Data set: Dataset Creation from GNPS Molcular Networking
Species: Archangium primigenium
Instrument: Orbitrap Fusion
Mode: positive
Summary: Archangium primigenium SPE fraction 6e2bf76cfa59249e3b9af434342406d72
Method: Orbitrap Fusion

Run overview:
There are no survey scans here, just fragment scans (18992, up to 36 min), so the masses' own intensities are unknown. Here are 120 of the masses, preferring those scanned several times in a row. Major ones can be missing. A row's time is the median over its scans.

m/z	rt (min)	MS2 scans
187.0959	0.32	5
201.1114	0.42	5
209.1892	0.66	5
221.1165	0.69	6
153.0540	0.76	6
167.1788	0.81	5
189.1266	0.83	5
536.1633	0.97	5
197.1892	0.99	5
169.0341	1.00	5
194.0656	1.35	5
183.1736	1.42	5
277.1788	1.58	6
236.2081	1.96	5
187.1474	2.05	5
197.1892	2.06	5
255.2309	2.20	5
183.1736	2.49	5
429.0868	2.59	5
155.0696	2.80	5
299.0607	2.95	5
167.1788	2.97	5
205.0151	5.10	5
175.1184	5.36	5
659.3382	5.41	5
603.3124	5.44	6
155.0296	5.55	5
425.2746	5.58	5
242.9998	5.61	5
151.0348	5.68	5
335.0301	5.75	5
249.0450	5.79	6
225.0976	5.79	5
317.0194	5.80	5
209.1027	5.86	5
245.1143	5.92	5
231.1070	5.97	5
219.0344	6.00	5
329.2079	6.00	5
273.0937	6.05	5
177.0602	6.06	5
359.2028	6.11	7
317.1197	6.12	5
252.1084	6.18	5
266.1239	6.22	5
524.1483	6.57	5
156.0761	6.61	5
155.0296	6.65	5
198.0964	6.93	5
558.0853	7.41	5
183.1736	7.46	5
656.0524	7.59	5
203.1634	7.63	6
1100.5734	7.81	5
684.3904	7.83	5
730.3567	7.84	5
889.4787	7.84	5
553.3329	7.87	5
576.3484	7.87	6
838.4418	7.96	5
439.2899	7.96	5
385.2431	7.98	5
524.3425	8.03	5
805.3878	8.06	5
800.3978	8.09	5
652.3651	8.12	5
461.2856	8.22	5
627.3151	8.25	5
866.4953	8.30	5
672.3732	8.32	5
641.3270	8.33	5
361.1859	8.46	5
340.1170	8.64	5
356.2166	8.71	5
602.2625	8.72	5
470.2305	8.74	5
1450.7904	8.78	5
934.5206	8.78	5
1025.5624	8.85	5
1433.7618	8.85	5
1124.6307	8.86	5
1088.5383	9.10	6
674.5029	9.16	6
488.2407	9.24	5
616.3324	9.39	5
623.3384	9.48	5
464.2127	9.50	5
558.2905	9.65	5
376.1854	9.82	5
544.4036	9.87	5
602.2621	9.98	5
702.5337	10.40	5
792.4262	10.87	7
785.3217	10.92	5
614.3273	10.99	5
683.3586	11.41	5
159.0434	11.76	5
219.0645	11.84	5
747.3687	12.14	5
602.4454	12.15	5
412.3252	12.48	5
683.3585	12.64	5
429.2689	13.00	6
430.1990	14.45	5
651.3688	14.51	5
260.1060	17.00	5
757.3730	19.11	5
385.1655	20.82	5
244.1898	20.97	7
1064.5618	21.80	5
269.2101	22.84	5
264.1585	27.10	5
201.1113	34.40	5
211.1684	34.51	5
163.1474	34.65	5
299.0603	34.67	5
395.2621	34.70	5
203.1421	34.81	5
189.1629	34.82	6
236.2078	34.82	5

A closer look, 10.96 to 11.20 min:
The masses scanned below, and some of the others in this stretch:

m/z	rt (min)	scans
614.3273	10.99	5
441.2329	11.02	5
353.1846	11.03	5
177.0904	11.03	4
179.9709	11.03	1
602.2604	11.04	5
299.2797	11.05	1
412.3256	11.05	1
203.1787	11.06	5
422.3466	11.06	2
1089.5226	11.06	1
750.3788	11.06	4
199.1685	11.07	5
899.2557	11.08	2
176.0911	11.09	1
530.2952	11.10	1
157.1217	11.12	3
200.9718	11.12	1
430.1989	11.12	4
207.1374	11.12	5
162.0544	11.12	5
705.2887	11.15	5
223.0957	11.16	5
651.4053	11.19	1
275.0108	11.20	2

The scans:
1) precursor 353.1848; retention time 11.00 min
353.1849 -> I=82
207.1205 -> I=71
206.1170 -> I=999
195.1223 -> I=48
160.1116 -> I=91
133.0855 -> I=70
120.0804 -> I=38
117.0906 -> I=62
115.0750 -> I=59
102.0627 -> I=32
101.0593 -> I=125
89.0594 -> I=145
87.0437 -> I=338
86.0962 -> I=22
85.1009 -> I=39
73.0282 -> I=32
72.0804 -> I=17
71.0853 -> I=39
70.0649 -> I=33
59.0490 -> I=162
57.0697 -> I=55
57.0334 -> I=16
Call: Likely formula C21H24N2O3 ([M+H]+, ion C21H25N2O3+).
Assigned peaks:
  57.0697 C4H9+
  59.0490 C3H7O+
  87.0437 C4H7O2+
  101.0593 C5H9O2+
  115.0750 C6H11O2+
  117.0906 C6H13O2+
  160.1116 C11H14N+ (loss of C10H11NO3)
  206.1170 C12H16NO2+ (loss of C9H9NO)
  353.1849 C21H25N2O3+ precursor

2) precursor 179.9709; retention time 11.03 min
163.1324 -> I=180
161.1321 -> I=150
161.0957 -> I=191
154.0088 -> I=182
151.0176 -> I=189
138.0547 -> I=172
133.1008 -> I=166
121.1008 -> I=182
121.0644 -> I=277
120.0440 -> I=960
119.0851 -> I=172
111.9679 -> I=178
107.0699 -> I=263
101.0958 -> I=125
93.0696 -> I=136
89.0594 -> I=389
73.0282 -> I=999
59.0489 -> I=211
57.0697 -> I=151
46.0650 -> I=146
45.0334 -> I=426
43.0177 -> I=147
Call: By mass alone: 43.0177 C2H3O+. Formula: undetermined. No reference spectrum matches.

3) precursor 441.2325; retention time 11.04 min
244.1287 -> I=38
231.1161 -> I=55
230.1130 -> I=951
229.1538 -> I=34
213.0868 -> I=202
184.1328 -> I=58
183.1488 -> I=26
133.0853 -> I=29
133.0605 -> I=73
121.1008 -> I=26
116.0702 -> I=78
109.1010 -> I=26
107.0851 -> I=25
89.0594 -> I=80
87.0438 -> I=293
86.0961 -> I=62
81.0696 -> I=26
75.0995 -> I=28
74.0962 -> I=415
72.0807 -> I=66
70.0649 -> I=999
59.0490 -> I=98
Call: Ion formula probably C20H33N4O7+. This spectrum alone may not be enough to confirm it.
Assigned peaks:
  59.0490 C3H7O+
  70.0649 C4H8N+
  72.0807 C4H10N+
  74.0962 C4H12N+
  86.0961 C5H12N+
  87.0438 C4H7O2+
  89.0594 C4H9O2+
  116.0702 C5H10NO2+
  133.0605 C4H9N2O3+
  184.1328 C10H18NO2+
  213.0868 C9H13N2O4+
  230.1130 C9H16N3O4+

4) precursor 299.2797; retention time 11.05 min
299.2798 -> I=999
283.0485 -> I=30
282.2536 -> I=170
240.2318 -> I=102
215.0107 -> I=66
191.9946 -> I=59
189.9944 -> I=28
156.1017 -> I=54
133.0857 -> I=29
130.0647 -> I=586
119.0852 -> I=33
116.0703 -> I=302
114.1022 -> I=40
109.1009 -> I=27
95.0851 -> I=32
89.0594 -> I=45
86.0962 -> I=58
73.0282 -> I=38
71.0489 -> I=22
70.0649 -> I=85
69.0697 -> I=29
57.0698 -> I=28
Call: Neutral losses: NH3 to 282.2536. By mass alone: 114.1022 C5H12N3+, 95.0851 C7H11+, 89.0594 C4H9O2+, 86.0962 C5H12N+, 73.0282 C3H5O2+, 70.0649 C4H8N+. Formula: undetermined. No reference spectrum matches.

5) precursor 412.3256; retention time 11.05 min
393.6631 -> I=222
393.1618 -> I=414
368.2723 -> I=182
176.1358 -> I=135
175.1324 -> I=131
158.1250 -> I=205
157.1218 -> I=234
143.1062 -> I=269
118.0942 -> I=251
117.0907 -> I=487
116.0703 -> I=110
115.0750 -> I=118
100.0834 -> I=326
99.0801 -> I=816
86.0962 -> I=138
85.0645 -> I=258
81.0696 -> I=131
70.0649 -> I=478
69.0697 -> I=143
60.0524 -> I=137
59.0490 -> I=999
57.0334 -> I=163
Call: Ion formula probably C20H46NO7+. This scan alone may not settle the call.
Assigned peaks:
  57.0334 C3H5O+
  59.0490 C3H7O+
  69.0697 C5H9+
  81.0696 C6H9+
  85.0645 C5H9O+
  99.0801 C6H11O+
  115.0750 C6H11O2+
  117.0907 C6H13O2+
  143.1062 C8H15O2+
  157.1218 C9H17O2+
  175.1324 C9H19O3+

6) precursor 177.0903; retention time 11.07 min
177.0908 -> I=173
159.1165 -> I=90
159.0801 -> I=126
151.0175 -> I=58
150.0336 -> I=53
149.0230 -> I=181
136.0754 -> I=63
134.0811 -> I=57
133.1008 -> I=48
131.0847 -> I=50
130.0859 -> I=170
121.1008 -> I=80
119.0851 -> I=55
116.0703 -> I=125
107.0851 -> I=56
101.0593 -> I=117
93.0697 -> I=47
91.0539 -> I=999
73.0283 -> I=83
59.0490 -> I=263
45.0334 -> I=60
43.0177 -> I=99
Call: Likely formula C11H12O2 ([M+H]+, ion C11H13O2+).
Assigned peaks:
  43.0177 C2H3O+ (loss of C9H10O)
  45.0334 C2H5O+ (loss of C9H8O)
  59.0490 C3H7O+ (loss of C8H6O)
  73.0283 C3H5O2+ (loss of C8H8)
  91.0539 C7H7+ (loss of C4H6O2)
  93.0697 C7H9+ (loss of C4H4O2)
  101.0593 C5H9O2+ (loss of C6H4)
  107.0851 C8H11+ (loss of C3H2O2)
  119.0851 C9H11+ (loss of C2H2O2)
  121.1008 C9H13+ (loss of C2O2)
  131.0847 C10H11+ (loss of CH2O2)
  133.1008 C10H13+ (loss of CO2)
  159.0801 C11H11O+ (loss of H2O)
  177.0908 C11H13O2+ precursor

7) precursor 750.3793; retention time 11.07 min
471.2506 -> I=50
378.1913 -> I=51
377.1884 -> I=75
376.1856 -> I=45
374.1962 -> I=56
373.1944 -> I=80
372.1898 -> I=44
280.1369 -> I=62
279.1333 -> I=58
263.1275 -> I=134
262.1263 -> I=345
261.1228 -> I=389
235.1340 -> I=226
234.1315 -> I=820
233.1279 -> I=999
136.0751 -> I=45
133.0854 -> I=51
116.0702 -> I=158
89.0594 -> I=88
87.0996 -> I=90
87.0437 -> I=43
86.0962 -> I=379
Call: By mass alone: 133.0854 C6H13O3+, 116.0702 C5H10NO2+, 89.0594 C4H9O2+, 86.0962 C5H12N+. Formula: undetermined. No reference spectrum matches.

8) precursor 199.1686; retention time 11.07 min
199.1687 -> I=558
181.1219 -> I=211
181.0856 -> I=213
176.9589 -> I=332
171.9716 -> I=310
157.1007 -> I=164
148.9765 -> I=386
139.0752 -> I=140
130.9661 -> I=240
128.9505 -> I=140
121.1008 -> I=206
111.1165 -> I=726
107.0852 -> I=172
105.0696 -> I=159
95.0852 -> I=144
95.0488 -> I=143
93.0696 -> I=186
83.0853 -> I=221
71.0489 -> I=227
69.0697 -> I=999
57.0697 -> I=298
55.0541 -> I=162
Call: By mass alone: 111.1165 C8H15+, 95.0852 C7H11+, 83.0853 C6H11+, 71.0489 C4H7O+, 69.0697 C5H9+, 57.0697 C4H9+, 55.0541 C4H7+. Formula: undetermined. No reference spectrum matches.

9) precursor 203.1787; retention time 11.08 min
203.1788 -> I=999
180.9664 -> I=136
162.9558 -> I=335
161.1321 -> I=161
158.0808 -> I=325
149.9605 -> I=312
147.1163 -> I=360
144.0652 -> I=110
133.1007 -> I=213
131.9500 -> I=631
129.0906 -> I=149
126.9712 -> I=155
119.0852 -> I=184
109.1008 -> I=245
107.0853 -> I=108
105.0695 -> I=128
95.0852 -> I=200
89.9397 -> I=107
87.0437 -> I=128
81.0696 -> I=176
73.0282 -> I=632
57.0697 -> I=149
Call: Ion formula C15H23+; adduct and structure open.

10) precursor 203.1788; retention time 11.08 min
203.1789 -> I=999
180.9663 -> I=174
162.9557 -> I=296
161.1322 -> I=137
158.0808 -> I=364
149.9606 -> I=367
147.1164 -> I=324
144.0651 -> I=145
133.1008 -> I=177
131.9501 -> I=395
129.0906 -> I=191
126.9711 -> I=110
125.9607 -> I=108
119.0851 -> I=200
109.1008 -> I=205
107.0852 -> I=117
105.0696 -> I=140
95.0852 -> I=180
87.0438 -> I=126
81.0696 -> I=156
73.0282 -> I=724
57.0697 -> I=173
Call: Ion formula C15H23+; adduct and structure open.

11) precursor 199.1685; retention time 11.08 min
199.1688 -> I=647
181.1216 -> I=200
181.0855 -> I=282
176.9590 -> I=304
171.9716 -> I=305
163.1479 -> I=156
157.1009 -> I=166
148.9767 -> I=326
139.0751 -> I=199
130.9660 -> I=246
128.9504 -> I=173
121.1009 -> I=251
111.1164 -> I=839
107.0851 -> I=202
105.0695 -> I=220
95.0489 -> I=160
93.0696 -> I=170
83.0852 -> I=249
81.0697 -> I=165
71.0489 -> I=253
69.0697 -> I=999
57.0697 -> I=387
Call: Neutral losses: 2 H2O to 163.1479. By mass alone: 111.1164 C8H15+, 83.0852 C6H11+, 81.0697 C6H9+, 71.0489 C4H7O+, 69.0697 C5H9+, 57.0697 C4H9+. Formula: undetermined. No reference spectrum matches.

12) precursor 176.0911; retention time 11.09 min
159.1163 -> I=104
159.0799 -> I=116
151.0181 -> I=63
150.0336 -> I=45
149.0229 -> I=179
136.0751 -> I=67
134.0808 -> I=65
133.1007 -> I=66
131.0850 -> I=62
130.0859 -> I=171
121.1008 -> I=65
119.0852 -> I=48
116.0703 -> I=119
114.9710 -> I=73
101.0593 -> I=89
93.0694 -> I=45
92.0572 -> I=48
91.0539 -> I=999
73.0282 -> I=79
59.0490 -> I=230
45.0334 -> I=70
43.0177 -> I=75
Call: Likely formula C7H13NO4 ([M+H]+, ion C7H14NO4+).

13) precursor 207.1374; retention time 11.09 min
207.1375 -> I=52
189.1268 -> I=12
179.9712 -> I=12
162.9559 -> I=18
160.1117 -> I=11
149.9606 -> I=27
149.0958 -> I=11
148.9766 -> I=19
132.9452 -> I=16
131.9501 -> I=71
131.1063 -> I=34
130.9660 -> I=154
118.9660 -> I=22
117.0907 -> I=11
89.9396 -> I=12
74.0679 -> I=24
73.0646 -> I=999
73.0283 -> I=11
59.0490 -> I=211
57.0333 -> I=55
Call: Ion formula probably C13H19O2+.
Assigned peaks:
  57.0333 C3H5O+ (loss of C10H14O)
  59.0490 C3H7O+ (loss of C10H12O)
  73.0646 C4H9O+ (loss of C9H10O)
  207.1375 C13H19O2+ precursor

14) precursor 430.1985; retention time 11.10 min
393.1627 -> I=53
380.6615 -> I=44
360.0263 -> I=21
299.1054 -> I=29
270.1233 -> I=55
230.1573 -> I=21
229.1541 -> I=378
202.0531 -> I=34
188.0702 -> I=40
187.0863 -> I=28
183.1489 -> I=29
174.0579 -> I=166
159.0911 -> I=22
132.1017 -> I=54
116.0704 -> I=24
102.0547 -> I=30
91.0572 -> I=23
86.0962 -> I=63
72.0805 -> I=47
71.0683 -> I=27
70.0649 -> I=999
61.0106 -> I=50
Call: Likely formula C19H31N3O6S ([M+H]+, ion C19H32N3O6S+).
Assigned peaks:
  61.0106 C2H5S+
  70.0649 C4H8N+
  72.0805 C4H10N+
  86.0962 C5H12N+
  132.1017 C6H14NO2+
  174.0579 C7H12NO2S+
  188.0702 C11H10NO2+
  229.1541 C11H21N2O3+

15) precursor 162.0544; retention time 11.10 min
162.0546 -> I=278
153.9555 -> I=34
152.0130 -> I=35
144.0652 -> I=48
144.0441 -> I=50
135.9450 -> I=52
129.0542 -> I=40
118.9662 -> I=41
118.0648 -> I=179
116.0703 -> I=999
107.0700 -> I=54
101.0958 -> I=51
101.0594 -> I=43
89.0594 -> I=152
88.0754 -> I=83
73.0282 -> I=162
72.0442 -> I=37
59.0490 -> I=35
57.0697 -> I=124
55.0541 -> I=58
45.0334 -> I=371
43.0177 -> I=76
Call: Likely formula C9H7NO2 ([M+H]+, ion C9H8NO2+). Much of the strong signal is not assigned to this ion.

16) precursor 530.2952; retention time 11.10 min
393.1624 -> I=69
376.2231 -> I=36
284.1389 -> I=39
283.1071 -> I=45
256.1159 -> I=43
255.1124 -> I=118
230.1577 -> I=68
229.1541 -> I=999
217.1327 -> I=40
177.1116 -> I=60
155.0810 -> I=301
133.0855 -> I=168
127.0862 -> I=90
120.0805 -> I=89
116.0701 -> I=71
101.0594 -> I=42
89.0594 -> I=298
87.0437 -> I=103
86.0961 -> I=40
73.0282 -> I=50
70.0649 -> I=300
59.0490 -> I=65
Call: [M+H]+ of C27H39N5O6; a weak lead is CCC(C)C(NC(=O)C1CCCN1C(=O)C(Cc1ccccc1)NC(=O)C1CCCN1C(=O)CN)C(=O)O or something close to it. Class: Polypeptides.
Ranked candidates for C27H39N5O6 [M+H]+:
  CCC(C)C(NC(=O)C1CCCN1C(=O)C(Cc1ccccc1)NC(=O)C1CCCN1C(=O)CN)C(=O)O 0.10
  CC(C)CC(NC(=O)C1CCCN1C(=O)C(Cc1ccccc1)NC(=O)C1CCCN1C(=O)CN)C(=O)O 0.07
  other 0.83
Assigned peaks:
  59.0490 C3H7O+
  70.0649 C4H8N+
  73.0282 C3H5O2+
  87.0437 C4H7O2+
  101.0594 C5H9O2+
  116.0701 C5H10NO2+
  120.0805 C8H10N+
  127.0862 C6H11N2O+
  155.0810 C7H11N2O2+
  217.1327 C13H17N2O+
  229.1541 C11H21N2O3+
  255.1124 C15H15N2O2+
  283.1071 C16H15N2O3+

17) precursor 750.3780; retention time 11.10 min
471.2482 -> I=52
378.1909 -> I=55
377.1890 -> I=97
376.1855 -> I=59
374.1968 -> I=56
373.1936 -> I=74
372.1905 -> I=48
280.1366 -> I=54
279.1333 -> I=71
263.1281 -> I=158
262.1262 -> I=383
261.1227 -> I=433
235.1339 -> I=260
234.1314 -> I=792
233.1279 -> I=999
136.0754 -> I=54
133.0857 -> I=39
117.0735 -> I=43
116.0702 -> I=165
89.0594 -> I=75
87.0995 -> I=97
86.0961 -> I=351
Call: By mass alone: 136.0754 C8H10NO+, 116.0702 C5H10NO2+, 89.0594 C4H9O2+, 86.0961 C5H12N+. Formula: undetermined. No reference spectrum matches.

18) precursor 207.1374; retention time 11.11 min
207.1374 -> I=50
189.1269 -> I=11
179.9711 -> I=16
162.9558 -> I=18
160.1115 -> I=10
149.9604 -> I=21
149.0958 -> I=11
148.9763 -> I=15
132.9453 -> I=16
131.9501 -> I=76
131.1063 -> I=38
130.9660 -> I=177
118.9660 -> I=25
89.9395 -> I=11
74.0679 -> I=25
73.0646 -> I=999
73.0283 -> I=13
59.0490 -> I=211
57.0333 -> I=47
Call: Ion formula probably C13H19O2+.
Assigned peaks:
  57.0333 C3H5O+ (loss of C10H14O)
  59.0490 C3H7O+ (loss of C10H12O)
  73.0646 C4H9O+ (loss of C9H10O)
  207.1374 C13H19O2+ precursor

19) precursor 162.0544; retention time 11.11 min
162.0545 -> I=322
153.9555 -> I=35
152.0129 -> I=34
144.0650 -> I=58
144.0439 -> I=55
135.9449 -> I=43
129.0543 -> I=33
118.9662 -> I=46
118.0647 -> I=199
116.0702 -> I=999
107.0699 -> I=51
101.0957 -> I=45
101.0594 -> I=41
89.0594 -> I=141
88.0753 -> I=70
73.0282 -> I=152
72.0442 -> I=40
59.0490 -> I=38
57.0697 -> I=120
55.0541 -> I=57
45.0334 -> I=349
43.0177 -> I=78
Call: Likely formula C9H7NO2 ([M+H]+, ion C9H8NO2+). Much of the strong signal is not assigned to this ion.

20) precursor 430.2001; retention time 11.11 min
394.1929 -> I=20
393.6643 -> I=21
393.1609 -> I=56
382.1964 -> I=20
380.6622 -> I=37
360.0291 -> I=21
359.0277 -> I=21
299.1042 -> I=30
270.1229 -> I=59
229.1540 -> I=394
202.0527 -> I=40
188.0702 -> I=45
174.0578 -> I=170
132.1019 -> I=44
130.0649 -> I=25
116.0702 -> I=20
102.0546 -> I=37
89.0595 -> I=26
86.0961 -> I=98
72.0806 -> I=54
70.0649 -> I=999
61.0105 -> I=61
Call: Likely formula C19H31N3O6S ([M+H]+, ion C19H32N3O6S+).
Assigned peaks:
  61.0105 C2H5S+
  70.0649 C4H8N+
  72.0806 C4H10N+
  86.0961 C5H12N+
  132.1019 C6H14NO2+
  174.0578 C7H12NO2S+
  188.0702 C11H10NO2+
  202.0527 C8H12NO3S+
  229.1540 C11H21N2O3+

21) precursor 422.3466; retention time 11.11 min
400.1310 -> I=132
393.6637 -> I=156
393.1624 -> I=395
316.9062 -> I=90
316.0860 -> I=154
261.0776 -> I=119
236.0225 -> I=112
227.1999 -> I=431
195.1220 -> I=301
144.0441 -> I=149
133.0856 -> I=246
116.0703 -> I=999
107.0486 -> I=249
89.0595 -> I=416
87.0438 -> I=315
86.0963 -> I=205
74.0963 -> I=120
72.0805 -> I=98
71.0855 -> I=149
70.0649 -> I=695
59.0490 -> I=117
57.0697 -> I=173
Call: Ion formula probably C22H48NO6+. This spectrum alone may not be enough to confirm it.
Assigned peaks:
  57.0697 C4H9+
  59.0490 C3H7O+
  71.0855 C5H11+
  87.0438 C4H7O2+
  107.0486 C7H7O+
  195.1220 C8H19O5+
  227.1999 C14H27O2+

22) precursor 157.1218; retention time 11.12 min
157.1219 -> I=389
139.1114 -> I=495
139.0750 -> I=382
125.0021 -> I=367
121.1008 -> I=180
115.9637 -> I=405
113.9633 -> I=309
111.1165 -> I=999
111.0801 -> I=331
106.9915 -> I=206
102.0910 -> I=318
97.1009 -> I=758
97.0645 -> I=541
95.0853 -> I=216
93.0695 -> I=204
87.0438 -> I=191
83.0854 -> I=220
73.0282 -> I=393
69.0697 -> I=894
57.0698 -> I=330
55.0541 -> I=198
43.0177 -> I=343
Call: Neutral losses: H2O to 139.1114, CH2O2 to 111.1165, C2H6O to 111.0801, C2H4O2 to 97.1009. By mass alone: 139.1114 C9H15O+, 111.1165 C8H15+, 111.0801 C7H11O+, 102.0910 C5H12NO+, 97.1009 C7H13+, 97.0645 C6H9O+, 95.0853 C7H11+, 87.0438 C4H7O2+, 83.0854 C6H11+, 73.0282 C3H5O2+, 69.0697 C5H9+, 57.0698 C4H9+, 55.0541 C4H7+, 43.0177 C2H3O+. Formula: undetermined. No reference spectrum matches.

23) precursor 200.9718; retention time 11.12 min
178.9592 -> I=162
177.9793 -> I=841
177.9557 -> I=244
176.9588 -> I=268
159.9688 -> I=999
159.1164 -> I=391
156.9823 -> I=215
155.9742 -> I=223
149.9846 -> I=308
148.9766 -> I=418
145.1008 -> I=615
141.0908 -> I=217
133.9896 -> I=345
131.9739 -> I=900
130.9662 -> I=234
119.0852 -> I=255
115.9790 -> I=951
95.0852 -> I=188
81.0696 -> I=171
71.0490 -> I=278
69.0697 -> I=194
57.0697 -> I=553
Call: Likely inorganic or metal-containing ion.

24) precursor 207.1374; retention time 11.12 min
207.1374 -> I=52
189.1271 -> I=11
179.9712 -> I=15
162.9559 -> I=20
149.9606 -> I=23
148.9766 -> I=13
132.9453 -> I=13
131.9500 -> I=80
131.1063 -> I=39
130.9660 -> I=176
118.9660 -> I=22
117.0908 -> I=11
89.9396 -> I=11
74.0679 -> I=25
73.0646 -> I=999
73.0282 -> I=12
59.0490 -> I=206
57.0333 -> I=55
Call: Ion formula probably C13H19O2+.
Assigned peaks:
  57.0333 C3H5O+ (loss of C10H14O)
  59.0490 C3H7O+ (loss of C10H12O)
  73.0646 C4H9O+ (loss of C9H10O)
  207.1374 C13H19O2+ precursor

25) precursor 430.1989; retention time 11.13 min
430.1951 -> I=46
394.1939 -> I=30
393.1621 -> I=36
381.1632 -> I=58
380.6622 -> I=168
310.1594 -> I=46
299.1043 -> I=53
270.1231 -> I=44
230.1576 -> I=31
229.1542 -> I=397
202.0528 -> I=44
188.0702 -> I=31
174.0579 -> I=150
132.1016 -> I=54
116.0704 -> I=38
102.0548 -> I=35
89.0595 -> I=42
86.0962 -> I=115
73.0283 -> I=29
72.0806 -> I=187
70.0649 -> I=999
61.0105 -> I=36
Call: Likely formula C19H31N3O6S ([M+H]+, ion C19H32N3O6S+). This scan alone may not settle the call.
Assigned peaks:
  70.0649 C4H8N+
  72.0806 C4H10N+
  86.0962 C5H12N+
  89.0595 C4H9O2+
  132.1016 C6H14NO2+
  174.0579 C7H12NO2S+
  202.0528 C8H12NO3S+
  229.1542 C11H21N2O3+
  299.1043 C13H19N2O4S+ (loss of C6H13NO2)
  430.1951 C19H32N3O6S+ precursor

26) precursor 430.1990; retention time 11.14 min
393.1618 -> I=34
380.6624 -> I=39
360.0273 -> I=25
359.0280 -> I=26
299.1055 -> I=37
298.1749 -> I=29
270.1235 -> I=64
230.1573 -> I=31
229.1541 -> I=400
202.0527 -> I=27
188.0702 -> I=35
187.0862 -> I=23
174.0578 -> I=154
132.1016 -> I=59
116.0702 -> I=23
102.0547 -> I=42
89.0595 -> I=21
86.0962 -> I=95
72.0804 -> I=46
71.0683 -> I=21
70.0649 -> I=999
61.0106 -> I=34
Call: Likely formula C19H31N3O6S ([M+H]+, ion C19H32N3O6S+).
Assigned peaks:
  70.0649 C4H8N+
  72.0804 C4H10N+
  86.0962 C5H12N+
  102.0547 C4H8NO2+
  132.1016 C6H14NO2+
  174.0578 C7H12NO2S+
  229.1541 C11H21N2O3+

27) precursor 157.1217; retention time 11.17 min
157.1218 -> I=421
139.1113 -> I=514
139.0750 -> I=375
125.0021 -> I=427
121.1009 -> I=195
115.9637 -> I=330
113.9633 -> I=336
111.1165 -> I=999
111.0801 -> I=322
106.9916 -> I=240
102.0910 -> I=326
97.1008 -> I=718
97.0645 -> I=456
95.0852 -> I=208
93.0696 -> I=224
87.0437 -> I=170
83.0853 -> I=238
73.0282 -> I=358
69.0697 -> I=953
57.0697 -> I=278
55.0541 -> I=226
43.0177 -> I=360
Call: Likely formula C9H16O2 ([M+H]+, ion C9H17O2+).
Assigned peaks:
  43.0177 C2H3O+ (loss of C7H14O)
  55.0541 C4H7+ (loss of C5H10O2)
  57.0697 C4H9+ (loss of C5H8O2)
  69.0697 C5H9+ (loss of C4H8O2)
  73.0282 C3H5O2+ (loss of C6H12)
  83.0853 C6H11+ (loss of C3H6O2)
  87.0437 C4H7O2+ (loss of C5H10)
  93.0696 C7H9+
  95.0852 C7H11+ (loss of C2H6O2)
  97.0645 C6H9O+ (loss of C3H8O)
  97.1008 C7H13+ (loss of C2H4O2)
  111.0801 C7H11O+ (loss of C2H6O)
  111.1165 C8H15+ (loss of CH2O2)
  121.1009 C9H13+ (loss of 2 H2O)
  139.1113 C9H15O+ (loss of H2O)
  157.1218 C9H17O2+ precursor

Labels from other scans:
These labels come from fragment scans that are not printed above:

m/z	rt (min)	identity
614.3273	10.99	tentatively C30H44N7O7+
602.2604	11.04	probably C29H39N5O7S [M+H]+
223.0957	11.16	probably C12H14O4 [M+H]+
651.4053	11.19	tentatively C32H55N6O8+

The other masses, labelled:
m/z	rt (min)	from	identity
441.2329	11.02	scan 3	tentatively C20H33N4O7+
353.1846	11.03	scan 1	probably C21H24N2O3 [M+H]+
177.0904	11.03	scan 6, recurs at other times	probably C11H12O2 [M+H]+ (perhaps background, or a peak's tail)
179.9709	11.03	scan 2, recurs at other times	unassigned (perhaps background, or a peak's tail)
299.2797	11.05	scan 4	unassigned
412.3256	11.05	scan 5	tentatively C20H46NO7+
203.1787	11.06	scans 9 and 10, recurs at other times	probably C15H23+ (perhaps background, or a peak's tail)
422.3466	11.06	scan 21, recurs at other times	tentatively C22H48NO6+ (perhaps background, or a peak's tail)
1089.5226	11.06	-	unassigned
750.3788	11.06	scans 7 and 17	unassigned
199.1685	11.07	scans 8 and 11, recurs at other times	unassigned (perhaps background, or a peak's tail)
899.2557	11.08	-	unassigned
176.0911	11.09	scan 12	probably C7H13NO4 [M+H]+
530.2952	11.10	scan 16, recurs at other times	tentatively CCC(C)C(NC(=O)C1CCCN1C(=O)C(Cc1ccccc1)NC(=O)C1CCCN1C(=O)CN)C(=O)O or an isomer, C27H39N5O6 [M+H]+ (perhaps background, or a peak's tail)
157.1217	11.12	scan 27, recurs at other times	probably C9H16O2 [M+H]+ (perhaps background, or a peak's tail)
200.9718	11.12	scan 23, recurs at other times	probably an inorganic or metal-containing ion (perhaps background, or a peak's tail)
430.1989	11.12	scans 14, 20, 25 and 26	probably C19H31N3O6S [M+H]+
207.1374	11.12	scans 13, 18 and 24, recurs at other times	tentatively C13H19O2+ (perhaps background, or a peak's tail)
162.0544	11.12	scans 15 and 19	probably C9H7NO2 [M+H]+ (the spectrum may be mixed)
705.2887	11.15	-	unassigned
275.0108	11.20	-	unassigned